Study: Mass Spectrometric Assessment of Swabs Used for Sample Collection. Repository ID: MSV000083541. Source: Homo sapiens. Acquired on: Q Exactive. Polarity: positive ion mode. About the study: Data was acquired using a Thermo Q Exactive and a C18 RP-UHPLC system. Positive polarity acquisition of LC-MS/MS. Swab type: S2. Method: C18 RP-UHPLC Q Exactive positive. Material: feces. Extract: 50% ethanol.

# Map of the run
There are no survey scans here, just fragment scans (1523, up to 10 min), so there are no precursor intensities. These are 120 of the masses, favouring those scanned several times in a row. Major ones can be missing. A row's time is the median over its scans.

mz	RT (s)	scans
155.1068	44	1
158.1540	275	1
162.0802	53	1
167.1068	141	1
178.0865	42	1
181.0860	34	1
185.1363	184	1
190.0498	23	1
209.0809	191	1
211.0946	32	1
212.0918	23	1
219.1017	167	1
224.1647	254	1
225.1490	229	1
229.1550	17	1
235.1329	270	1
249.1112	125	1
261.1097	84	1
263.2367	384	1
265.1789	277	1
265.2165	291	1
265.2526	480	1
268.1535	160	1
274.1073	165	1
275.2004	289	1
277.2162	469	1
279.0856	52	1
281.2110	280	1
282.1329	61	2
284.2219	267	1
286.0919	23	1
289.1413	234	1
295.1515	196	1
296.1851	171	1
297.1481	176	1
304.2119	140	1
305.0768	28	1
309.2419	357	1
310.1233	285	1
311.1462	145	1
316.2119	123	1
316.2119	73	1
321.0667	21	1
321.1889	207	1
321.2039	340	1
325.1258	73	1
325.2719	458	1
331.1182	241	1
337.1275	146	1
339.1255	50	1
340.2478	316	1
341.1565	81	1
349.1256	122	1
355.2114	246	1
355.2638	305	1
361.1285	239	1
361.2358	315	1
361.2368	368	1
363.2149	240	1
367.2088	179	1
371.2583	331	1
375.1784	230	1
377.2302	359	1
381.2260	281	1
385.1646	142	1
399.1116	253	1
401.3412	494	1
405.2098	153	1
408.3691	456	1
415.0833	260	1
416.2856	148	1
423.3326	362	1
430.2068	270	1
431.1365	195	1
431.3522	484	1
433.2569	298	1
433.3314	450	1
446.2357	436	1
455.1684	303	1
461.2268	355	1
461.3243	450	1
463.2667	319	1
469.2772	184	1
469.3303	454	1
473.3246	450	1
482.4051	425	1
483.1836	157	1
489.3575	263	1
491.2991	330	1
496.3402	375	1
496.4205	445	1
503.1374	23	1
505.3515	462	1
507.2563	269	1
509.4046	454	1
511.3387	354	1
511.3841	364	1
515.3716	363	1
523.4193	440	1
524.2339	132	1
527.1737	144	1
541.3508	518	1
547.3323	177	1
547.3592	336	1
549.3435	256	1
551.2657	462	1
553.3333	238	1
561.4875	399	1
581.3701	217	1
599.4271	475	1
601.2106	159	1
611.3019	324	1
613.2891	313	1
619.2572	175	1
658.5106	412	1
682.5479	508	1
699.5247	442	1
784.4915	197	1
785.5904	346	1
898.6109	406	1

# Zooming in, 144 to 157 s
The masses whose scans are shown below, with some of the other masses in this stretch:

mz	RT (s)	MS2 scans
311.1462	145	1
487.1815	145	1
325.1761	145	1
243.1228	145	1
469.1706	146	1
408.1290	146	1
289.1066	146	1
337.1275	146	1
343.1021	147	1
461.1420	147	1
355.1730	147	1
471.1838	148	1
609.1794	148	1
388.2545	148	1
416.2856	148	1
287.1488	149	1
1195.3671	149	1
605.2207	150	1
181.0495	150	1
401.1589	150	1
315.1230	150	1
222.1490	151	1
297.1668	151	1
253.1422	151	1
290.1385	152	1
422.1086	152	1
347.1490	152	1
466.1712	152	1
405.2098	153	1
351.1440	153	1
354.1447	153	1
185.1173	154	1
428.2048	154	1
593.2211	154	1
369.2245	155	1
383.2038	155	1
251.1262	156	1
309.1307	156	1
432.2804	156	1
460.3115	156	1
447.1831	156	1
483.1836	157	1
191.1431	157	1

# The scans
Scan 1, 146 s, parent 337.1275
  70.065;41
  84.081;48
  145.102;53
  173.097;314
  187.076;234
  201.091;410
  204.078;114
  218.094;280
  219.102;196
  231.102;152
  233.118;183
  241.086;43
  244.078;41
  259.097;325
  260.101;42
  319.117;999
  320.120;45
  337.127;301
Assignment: Ion C17H21O7+; neutral C17H20O7, RDBE 8; structure open.
Peak formulas, by exact mass:
337.127: precursor
319.117: C17H19O6+ loss of H2O
259.097: C15H15O4+ loss of C2H6O3
241.086: C15H13O3+
233.118: C14H17O3+
231.102: C14H15O3+
219.102: C13H15O3+
218.094: C13H14O3+•
204.078: C12H12O3+•
201.091: C13H13O2+
187.076: C12H11O2+
173.097: C12H13O+
145.102: C11H13+

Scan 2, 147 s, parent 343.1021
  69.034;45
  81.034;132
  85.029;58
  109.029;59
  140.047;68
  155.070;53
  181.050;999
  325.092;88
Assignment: Tentatively COc1cc(C(=O)OCC2OC(O)C(O)C(O)C2O)cc(OC)c1O or a related isomer (C15H20O10, [M+H-H2O]+). Confidence 0.52. Likely class: Tannins.
Peak formulas, by exact mass:
325.092: C15H17O8+ loss of H2O
181.050: C9H9O4+
155.070: C8H11O3+
109.029: C6H5O2+
85.029: C4H5O2+
81.034: C5H5O+
69.034: C4H5O+
Chance of each structure for C15H20O10 [M+H-H2O]+:
COc1cc(C(=O)OCC2OC(O)C(O)C(O)C2O)cc(OC)c1O, p=41%
Benzoic acid + 1O, 2MeO, O-Hex, COc1cc(C(=O)OC2OC(CO)C(O)C(O)C2O)cc(OC)c1O, p=5%
other, p=54%

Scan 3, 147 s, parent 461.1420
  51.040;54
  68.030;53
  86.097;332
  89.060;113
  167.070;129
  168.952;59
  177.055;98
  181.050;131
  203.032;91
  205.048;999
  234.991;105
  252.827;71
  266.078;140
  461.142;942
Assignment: Low-mass fragments fit 89.060 C4H9O2+, 86.097 C5H12N+.

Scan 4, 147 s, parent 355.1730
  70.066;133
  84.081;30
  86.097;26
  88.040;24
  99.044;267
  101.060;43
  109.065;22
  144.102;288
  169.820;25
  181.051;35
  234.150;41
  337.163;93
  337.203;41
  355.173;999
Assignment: Mass differences fit H2O to 337.163. Low-mass fragments fit 144.102 C7H14NO2+, 109.065 C7H9O+, 101.060 C5H9O2+, 99.044 C5H7O2+, 88.040 C3H6NO2+, 86.097 C5H12N+, 84.081 C5H10N+, 70.066 C4H8N+.

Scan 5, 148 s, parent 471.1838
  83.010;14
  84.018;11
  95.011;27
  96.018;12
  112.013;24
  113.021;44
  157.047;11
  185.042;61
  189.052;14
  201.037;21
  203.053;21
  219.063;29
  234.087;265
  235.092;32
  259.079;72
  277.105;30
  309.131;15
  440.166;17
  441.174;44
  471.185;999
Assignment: Ion C20H32NaO11+, likely [M+Na]+ of C20H32O11; structure open. Confidence 1.00. Likely class: Benzene and substituted derivatives.
Peak formulas, by exact mass:
471.185: precursor
441.174: C19H30NaO10+ loss of CH2O
309.131: C14H22NaO6+
277.105: C13H18NaO5+
259.079: C9H16NaO7+
234.087: C11H15NaO4+•
219.063: C10H12NaO4+
203.053: C6H12NaO6+
201.037: C6H10NaO6+
189.052: C9H10NaO3+
185.042: C6H10NaO5+
157.047: C5H10NaO4+
113.021: C3H6NaO3+
95.011: C3H4NaO2+
83.010: C2H4NaO2+
Chance of each structure for C20H32O11 [M+Na]+:
COc1cc(CCCO)cc(OC)c1OC(CO)COC1OC(CO)C(O)C(O)C1O (in silico), p=19%
COc1cc(OC(CO)COC2OC(CO)C(O)C(O)C2O)c(OC)cc1CCCO, p=13%
other, p=68%

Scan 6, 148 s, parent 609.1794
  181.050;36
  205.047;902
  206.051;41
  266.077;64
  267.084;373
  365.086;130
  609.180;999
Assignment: Ion C26H34NaO15+, likely [M+Na]+ of C26H34O15; structure open. Confidence 0.96. Likely class: Tannins.
Peak formulas, by exact mass:
609.180: precursor
267.084: C11H16NaO6+
205.047: C9H10NaO4+
181.050: C9H9O4+
Chance of each structure for C26H34O15 [M+Na]+:
COc1cc(C(=O)OCC2OC(OC(CO)C(O)c3cc(OC)c(O)c(OC)c3)C(O)C(O)C2O)cc(OC)c1O, p=22%
COc1cc(C(=O)OCC2OC(Oc3c(OC)cc(C(O)C(O)CO)cc3OC)C(O)C(O)C2O)cc(OC)c1O (in silico), p=15%
other, p=63%

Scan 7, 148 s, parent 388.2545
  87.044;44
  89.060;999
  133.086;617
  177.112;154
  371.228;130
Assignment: [M+NH4]+ of C16H34O9, probably Octaethylene glycol, OCCOCCOCCOCCOCCOCCOCCOCCO. Confidence 0.90. Likely class: Organooxygen compounds.
Peak formulas, by exact mass:
371.228: C16H35O9+ loss of NH3
177.112: C8H17O4+ (piece *CCOCCOCCOCCO)
133.086: C6H13O3+ (piece *CCOCCOCCO)
89.060: C4H9O2+ (piece *CCOCCO)
87.044: C4H7O2+
Chance of each structure for C16H34O9 [M+NH4]+:
Octaethylene glycol, OCCOCCOCCOCCOCCOCCOCCOCCO, p=90%
other, p=10%

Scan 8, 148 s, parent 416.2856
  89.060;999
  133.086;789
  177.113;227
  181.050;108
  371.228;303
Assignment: Ion C18H42NO9+, likely [M+NH4]+ of C18H38O9; structure open. Confidence 0.83. Likely class: Organooxygen compounds.
Peak formulas, by exact mass:
371.228: C16H35O9+ loss of C2H7N
181.050: C9H9O4+
177.113: C8H17O4+
133.086: C6H13O3+
89.060: C4H9O2+
Chance of each structure for C18H38O9 [M+NH4]+:
3,6,9,12,15,18,21,24-octaoxahexacosan-1-ol, CCOCCOCCOCCOCCOCCOCCOCCOCCO, p=41%
other, p=59%

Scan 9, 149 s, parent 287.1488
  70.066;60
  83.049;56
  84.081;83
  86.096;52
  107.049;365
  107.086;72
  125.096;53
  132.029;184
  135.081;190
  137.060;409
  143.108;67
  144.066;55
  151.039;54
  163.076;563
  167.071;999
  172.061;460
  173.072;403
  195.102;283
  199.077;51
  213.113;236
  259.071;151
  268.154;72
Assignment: Ion C14H23O6+, likely [M+H]+ of C14H22O6; structure open. Confidence 0.75.
Peak formulas, by exact mass:
213.113: C11H17O4+ loss of C3H6O2
195.102: C11H15O3+ loss of C3H8O3
167.071: C9H11O3+
151.039: C8H7O3+
143.108: C8H15O2+
137.060: C8H9O2+
135.081: C9H11O+
125.096: C8H13O+
107.086: C8H11+
107.049: C7H7O+
83.049: C5H7O+
Chance of each structure for C14H22O6 [M+H]+:
COc1cc(CCCO)cc(OC)c1OC(CO)CO, p=28%
other, p=72%

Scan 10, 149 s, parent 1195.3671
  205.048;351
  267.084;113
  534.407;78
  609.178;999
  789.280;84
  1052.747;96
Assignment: Appears at about the same time as scan 6, and the two masses fit one molecule, C26H34O15, as [M+Na]+ there and [2M+Na]+ here. So this ion is probably C52H68NaO30+.

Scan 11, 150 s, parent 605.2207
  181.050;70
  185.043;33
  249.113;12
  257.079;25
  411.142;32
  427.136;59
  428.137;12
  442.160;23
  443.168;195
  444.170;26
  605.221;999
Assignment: Ion C28H38NaO13+, likely [M+Na]+ of C28H38O13; structure open. Confidence 0.92.
Peak formulas, by exact mass:
605.221: precursor
443.168: C22H28NaO8+
442.160: C22H27NaO8+•
427.136: C21H24NaO8+
411.142: C21H24NaO7+
257.079: C13H14NaO4+
249.113: C14H17O4+
185.043: C6H10NaO5+
181.050: C9H9O4+
Chance of each structure for C28H38O13 [M+Na]+:
COc1cc(C2c3cc(OC)c(OC4OC(CO)C(O)C(O)C4O)c(OC)c3CC(CO)C2CO)cc(OC)c1O, p=14%
COc1cc(C2CC(CO)C(Cc3cc(OC)c(OC4OC(CO)C(O)C(O)C4O)c(OC)c3)O2)cc(OC)c1O, p=4%
Tortoside B (Manglieside E), COc1cc(C2OCC(Cc3cc(OC)c(OC4OC(CO)C(O)C(O)C4O)c(OC)c3)C2CO)cc(OC)c1O, p=3%
other, p=79%

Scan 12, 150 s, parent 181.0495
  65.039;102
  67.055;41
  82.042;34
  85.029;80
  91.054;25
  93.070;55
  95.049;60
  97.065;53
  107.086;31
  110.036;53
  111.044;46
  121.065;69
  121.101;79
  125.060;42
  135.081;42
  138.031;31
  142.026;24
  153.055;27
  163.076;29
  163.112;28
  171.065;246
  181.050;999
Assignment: Ion formula C9H9O4+; adduct and structure open. Possibly formed in the source. Confidence 1.00.
Peak formulas, by exact mass:
181.050: precursor
153.055: C8H9O3+ loss of CO
138.031: C7H6O3+•
125.060: C7H9O2+ loss of C2O2
111.044: C6H7O2+ loss of C3H2O2
110.036: C6H6O2+•
97.065: C6H9O+ loss of C3O3
95.049: C6H7O+ loss of C3H2O3
93.070: C7H9+ loss of C2O4
91.054: C7H7+ loss of C2H2O4
85.029: C4H5O2+ loss of C5H4O2
67.055: C5H7+
65.039: C5H5+

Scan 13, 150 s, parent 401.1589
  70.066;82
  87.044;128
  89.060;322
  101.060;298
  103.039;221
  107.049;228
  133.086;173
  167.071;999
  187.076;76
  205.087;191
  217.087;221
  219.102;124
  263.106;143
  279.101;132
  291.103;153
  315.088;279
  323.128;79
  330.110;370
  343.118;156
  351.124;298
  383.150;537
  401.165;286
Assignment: Ion formula C22H25O7+; adduct and structure open. Confidence 1.00.
Peak formulas, by exact mass:
401.165: precursor
383.150: C22H23O6+ loss of H2O
351.124: C21H19O5+
343.118: C19H19O6+ loss of C3H6O
330.110: C18H18O6+•
323.128: C20H19O4+ loss of C2H6O3
315.088: C17H15O6+ loss of C5H10O
291.103: C19H15O3+
279.101: C18H15O3+
219.102: C13H15O3+
217.087: C13H13O3+
205.087: C12H13O3+
187.076: C12H11O2+
167.071: C9H11O3+
133.086: C6H13O3+
107.049: C7H7O+
103.039: C4H7O3+
101.060: C5H9O2+
89.060: C4H9O2+
87.044: C4H7O2+

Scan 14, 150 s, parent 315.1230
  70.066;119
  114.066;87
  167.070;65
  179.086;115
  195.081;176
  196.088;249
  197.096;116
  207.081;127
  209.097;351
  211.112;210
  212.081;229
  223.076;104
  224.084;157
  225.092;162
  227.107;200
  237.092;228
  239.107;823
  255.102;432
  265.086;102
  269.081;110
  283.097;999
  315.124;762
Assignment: Formula only (level 4): ion C18H19O5+; adduct uncertain.
Peak formulas, by exact mass:
315.124: precursor
283.097: C17H15O4+ loss of CH4O
269.081: C16H13O4+ loss of C2H6O
265.086: C17H13O3+
255.102: C16H15O3+ loss of C2H4O2
239.107: C16H15O2+ loss of C2H4O3
237.092: C16H13O2+ loss of C2H6O3
227.107: C15H15O2+ loss of C3H4O3
225.092: C15H13O2+ loss of C3H6O3
224.084: C15H12O2+•
223.076: C15H11O2+ loss of C3H8O3
211.112: C15H15O+
209.097: C15H13O+
207.081: C15H11O+
197.096: C14H13O+
196.088: C14H12O+•
195.081: C14H11O+
179.086: C14H11+
167.070: C9H11O3+

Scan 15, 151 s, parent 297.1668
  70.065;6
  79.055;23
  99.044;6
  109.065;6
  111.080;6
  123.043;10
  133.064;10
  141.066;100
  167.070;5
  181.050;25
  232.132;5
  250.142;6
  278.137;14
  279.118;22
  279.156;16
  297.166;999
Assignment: Reads as inorganic or metal-containing ion. A better scan would help confirm this. Confidence 0.78.

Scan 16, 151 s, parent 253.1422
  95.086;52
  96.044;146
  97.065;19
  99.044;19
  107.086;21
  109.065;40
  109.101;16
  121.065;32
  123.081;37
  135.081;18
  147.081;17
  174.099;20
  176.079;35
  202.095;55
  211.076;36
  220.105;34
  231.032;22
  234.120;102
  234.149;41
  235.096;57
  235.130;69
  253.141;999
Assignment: Mass differences fit C6H10O4 to 107.086. Low-mass fragments fit 135.081 C9H11O+, 123.081 C8H11O+, 121.065 C8H9O+, 109.101 C8H13+, 109.065 C7H9O+, 107.086 C8H11+, 99.044 C5H7O2+, 97.065 C6H9O+, 95.086 C7H11+.

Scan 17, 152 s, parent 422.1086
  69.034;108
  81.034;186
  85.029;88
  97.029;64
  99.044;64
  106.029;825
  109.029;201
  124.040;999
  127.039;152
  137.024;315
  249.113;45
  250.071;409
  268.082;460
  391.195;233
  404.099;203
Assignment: Ion formula C19H20NO10+; adduct and structure open. Confidence 1.00.
Peak formulas, by exact mass:
404.099: C19H18NO9+ loss of H2O
268.082: C12H14NO6+
250.071: C12H12NO5+
249.113: C14H17O4+
137.024: C7H5O3+
127.039: C6H7O3+
124.040: C6H6NO2+
109.029: C6H5O2+
106.029: C6H4NO+
99.044: C5H7O2+
97.029: C5H5O2+
85.029: C4H5O2+
81.034: C5H5O+
69.034: C4H5O+

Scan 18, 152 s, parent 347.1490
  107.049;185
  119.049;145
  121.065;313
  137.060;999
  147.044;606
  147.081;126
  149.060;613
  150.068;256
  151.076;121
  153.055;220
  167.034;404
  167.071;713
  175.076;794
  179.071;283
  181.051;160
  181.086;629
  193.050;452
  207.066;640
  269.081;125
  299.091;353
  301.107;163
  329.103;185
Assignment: Ion formula C19H23O6+; adduct and structure open. Confidence 1.00.
Peak formulas, by exact mass:
301.107: C17H17O5+ loss of C2H6O
299.091: C17H15O5+
269.081: C16H13O4+
207.066: C11H11O4+
193.050: C10H9O4+
181.086: C10H13O3+
181.051: C9H9O4+
179.071: C10H11O3+
175.076: C11H11O2+
167.071: C9H11O3+
167.034: C8H7O4+
153.055: C8H9O3+
151.076: C9H11O2+
150.068: C9H10O2+•
149.060: C9H9O2+
147.081: C10H11O+
147.044: C9H7O2+
137.060: C8H9O2+
121.065: C8H9O+
119.049: C8H7O+
107.049: C7H7O+

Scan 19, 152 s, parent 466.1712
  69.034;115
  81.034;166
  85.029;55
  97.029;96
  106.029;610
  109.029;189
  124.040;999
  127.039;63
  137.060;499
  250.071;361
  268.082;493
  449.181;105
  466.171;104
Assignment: Ion C22H28NO10+, likely [M+H]+ of C22H27NO10; structure open. Confidence 0.80.
Peak formulas, by exact mass:
466.171: precursor
268.082: C12H14NO6+
250.071: C12H12NO5+
137.060: C8H9O2+
127.039: C6H7O3+
124.040: C6H6NO2+
109.029: C6H5O2+
106.029: C6H4NO+
97.029: C5H5O2+
85.029: C4H5O2+
81.034: C5H5O+
69.034: C4H5O+
Chance of each structure for C22H27NO10 [M+H]+:
COc1cc(CC(O)CO)ccc1OC1OC(COC(=O)c2cccnc2)C(O)C(O)C1O (in silico), p=11%
other, p=89%

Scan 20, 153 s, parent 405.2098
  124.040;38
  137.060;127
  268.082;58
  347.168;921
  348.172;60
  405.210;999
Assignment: Ion C17H34NaO9+, likely [M+Na]+ of C17H34O9; structure open. This ion alone may not settle the call. Confidence 0.78.
Peak formulas, by exact mass:
405.210: precursor
347.168: C14H28NaO8+ loss of C3H6O
137.060: C8H9O2+

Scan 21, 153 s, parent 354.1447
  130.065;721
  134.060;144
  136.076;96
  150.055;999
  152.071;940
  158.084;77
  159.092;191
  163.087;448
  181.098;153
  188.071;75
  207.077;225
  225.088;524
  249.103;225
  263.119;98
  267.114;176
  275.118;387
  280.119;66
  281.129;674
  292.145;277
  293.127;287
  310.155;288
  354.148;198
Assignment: Ion C19H20N3O4+, likely [M+H]+ of C19H19N3O4; structure open. Confidence 0.87.
Peak formulas, by exact mass:
354.148: precursor
310.155: C18H20N3O2+ loss of CO2
292.145: C18H18N3O+ loss of CH2O3
281.129: C17H17N2O2+ loss of C2H3NO2
275.118: C18H15N2O+ loss of CH5NO3
267.114: C16H15N2O2+ loss of C3H5NO2
263.119: C17H15N2O+ loss of C2H5NO3
249.103: C16H13N2O+
225.088: C10H13N2O4+
207.077: C10H11N2O3+
188.071: C11H10NO2+
181.098: C9H13N2O2+
163.087: C9H11N2O+
159.092: C10H11N2+
152.071: C8H10NO2+
150.055: C8H8NO2+
136.076: C8H10NO+
134.060: C8H8NO+
130.065: C9H8N+
Chance of each structure for C19H19N3O4 [M+H]+:
Cc1ncc(CO)c(C2NC(C(=O)O)Cc3c2[nH]c2ccccc32)c1O, p=46%
Cc1ncc(CO)c(C=NC(Cc2c[nH]c3ccccc23)C(=O)O)c1O, p=9%
O=C(O)C1=CC(=CC=NC(Cc2c[nH]c3ccccc23)C(=O)O)CCN1, p=3%
other, p=42%

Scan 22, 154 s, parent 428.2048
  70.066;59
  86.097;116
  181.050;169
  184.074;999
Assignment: A weak lead: LPC 9:1;O2, C17H34NO9P, [M+H]+. Confidence 0.68.
Peak formulas, by exact mass:
184.074: C5H15NO4P+
181.050: C9H9O4+
86.097: C5H12N+
70.066: C4H8N+

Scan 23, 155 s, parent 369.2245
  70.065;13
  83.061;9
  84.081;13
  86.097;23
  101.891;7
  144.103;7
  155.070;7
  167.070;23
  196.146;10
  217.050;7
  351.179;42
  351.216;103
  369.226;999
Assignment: Low-mass fragments fit 86.097 C5H12N+, 84.081 C5H10N+, 83.061 C4H7N2+, 70.065 C4H8N+.

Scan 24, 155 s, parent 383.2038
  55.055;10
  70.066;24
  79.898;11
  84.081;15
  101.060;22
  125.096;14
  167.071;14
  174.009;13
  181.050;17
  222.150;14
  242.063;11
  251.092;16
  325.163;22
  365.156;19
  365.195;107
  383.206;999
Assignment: Low-mass fragments fit 125.096 C8H13O+, 101.060 C5H9O2+, 84.081 C5H10N+, 70.066 C4H8N+, 55.055 C4H7+.

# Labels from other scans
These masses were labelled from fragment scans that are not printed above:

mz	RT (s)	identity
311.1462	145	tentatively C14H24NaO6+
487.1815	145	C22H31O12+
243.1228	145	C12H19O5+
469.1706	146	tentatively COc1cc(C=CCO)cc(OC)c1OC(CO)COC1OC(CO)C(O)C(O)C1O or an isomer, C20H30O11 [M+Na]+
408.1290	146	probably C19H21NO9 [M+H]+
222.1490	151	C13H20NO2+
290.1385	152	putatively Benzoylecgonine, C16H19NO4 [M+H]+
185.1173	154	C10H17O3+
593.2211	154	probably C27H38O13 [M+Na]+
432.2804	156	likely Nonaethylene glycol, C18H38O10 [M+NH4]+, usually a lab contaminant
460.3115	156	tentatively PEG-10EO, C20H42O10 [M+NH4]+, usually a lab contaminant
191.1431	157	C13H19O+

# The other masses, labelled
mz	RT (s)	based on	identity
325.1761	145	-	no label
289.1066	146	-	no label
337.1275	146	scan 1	C17H21O7+
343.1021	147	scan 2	tentatively COc1cc(C(=O)OCC2OC(O)C(O)C(O)C2O)cc(OC)c1O or an isomer, C15H20O10 [M+H-H2O]+
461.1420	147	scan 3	no label
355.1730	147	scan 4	no label
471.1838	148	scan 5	probably C20H32O11 [M+Na]+
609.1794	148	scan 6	probably C26H34O15 [M+Na]+
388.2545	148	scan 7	likely Octaethylene glycol, C16H34O9 [M+NH4]+, usually a lab contaminant
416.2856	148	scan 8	probably C18H38O9 [M+NH4]+, in a PEG-type series, so probably a contaminant
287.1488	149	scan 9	probably C14H22O6 [M+H]+
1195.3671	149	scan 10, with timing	probably [2M+Na]+ of the molecule that gives 609.1794 (C26H34O15)
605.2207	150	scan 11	probably C28H38O13 [M+Na]+
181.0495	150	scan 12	C9H9O4+
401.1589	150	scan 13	C22H25O7+
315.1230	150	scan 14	C18H19O5+
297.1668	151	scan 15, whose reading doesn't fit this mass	no label
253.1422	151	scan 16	no label
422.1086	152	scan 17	C19H20NO10+
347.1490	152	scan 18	C19H23O6+
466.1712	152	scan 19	probably C22H27NO10 [M+H]+
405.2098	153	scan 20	probably C17H34O9 [M+Na]+
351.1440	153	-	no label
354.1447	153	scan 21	probably C19H19N3O4 [M+H]+
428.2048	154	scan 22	tentatively LPC 9:1;O2, C17H34NO9P [M+H]+
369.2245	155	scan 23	no label
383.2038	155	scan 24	no label
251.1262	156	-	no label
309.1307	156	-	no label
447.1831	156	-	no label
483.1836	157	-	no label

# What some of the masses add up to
- At 148 s, 2 masses probably come from one molecule, C26H34O15: 609.1794 [M+Na]+ and 1195.3671 [2M+Na]+.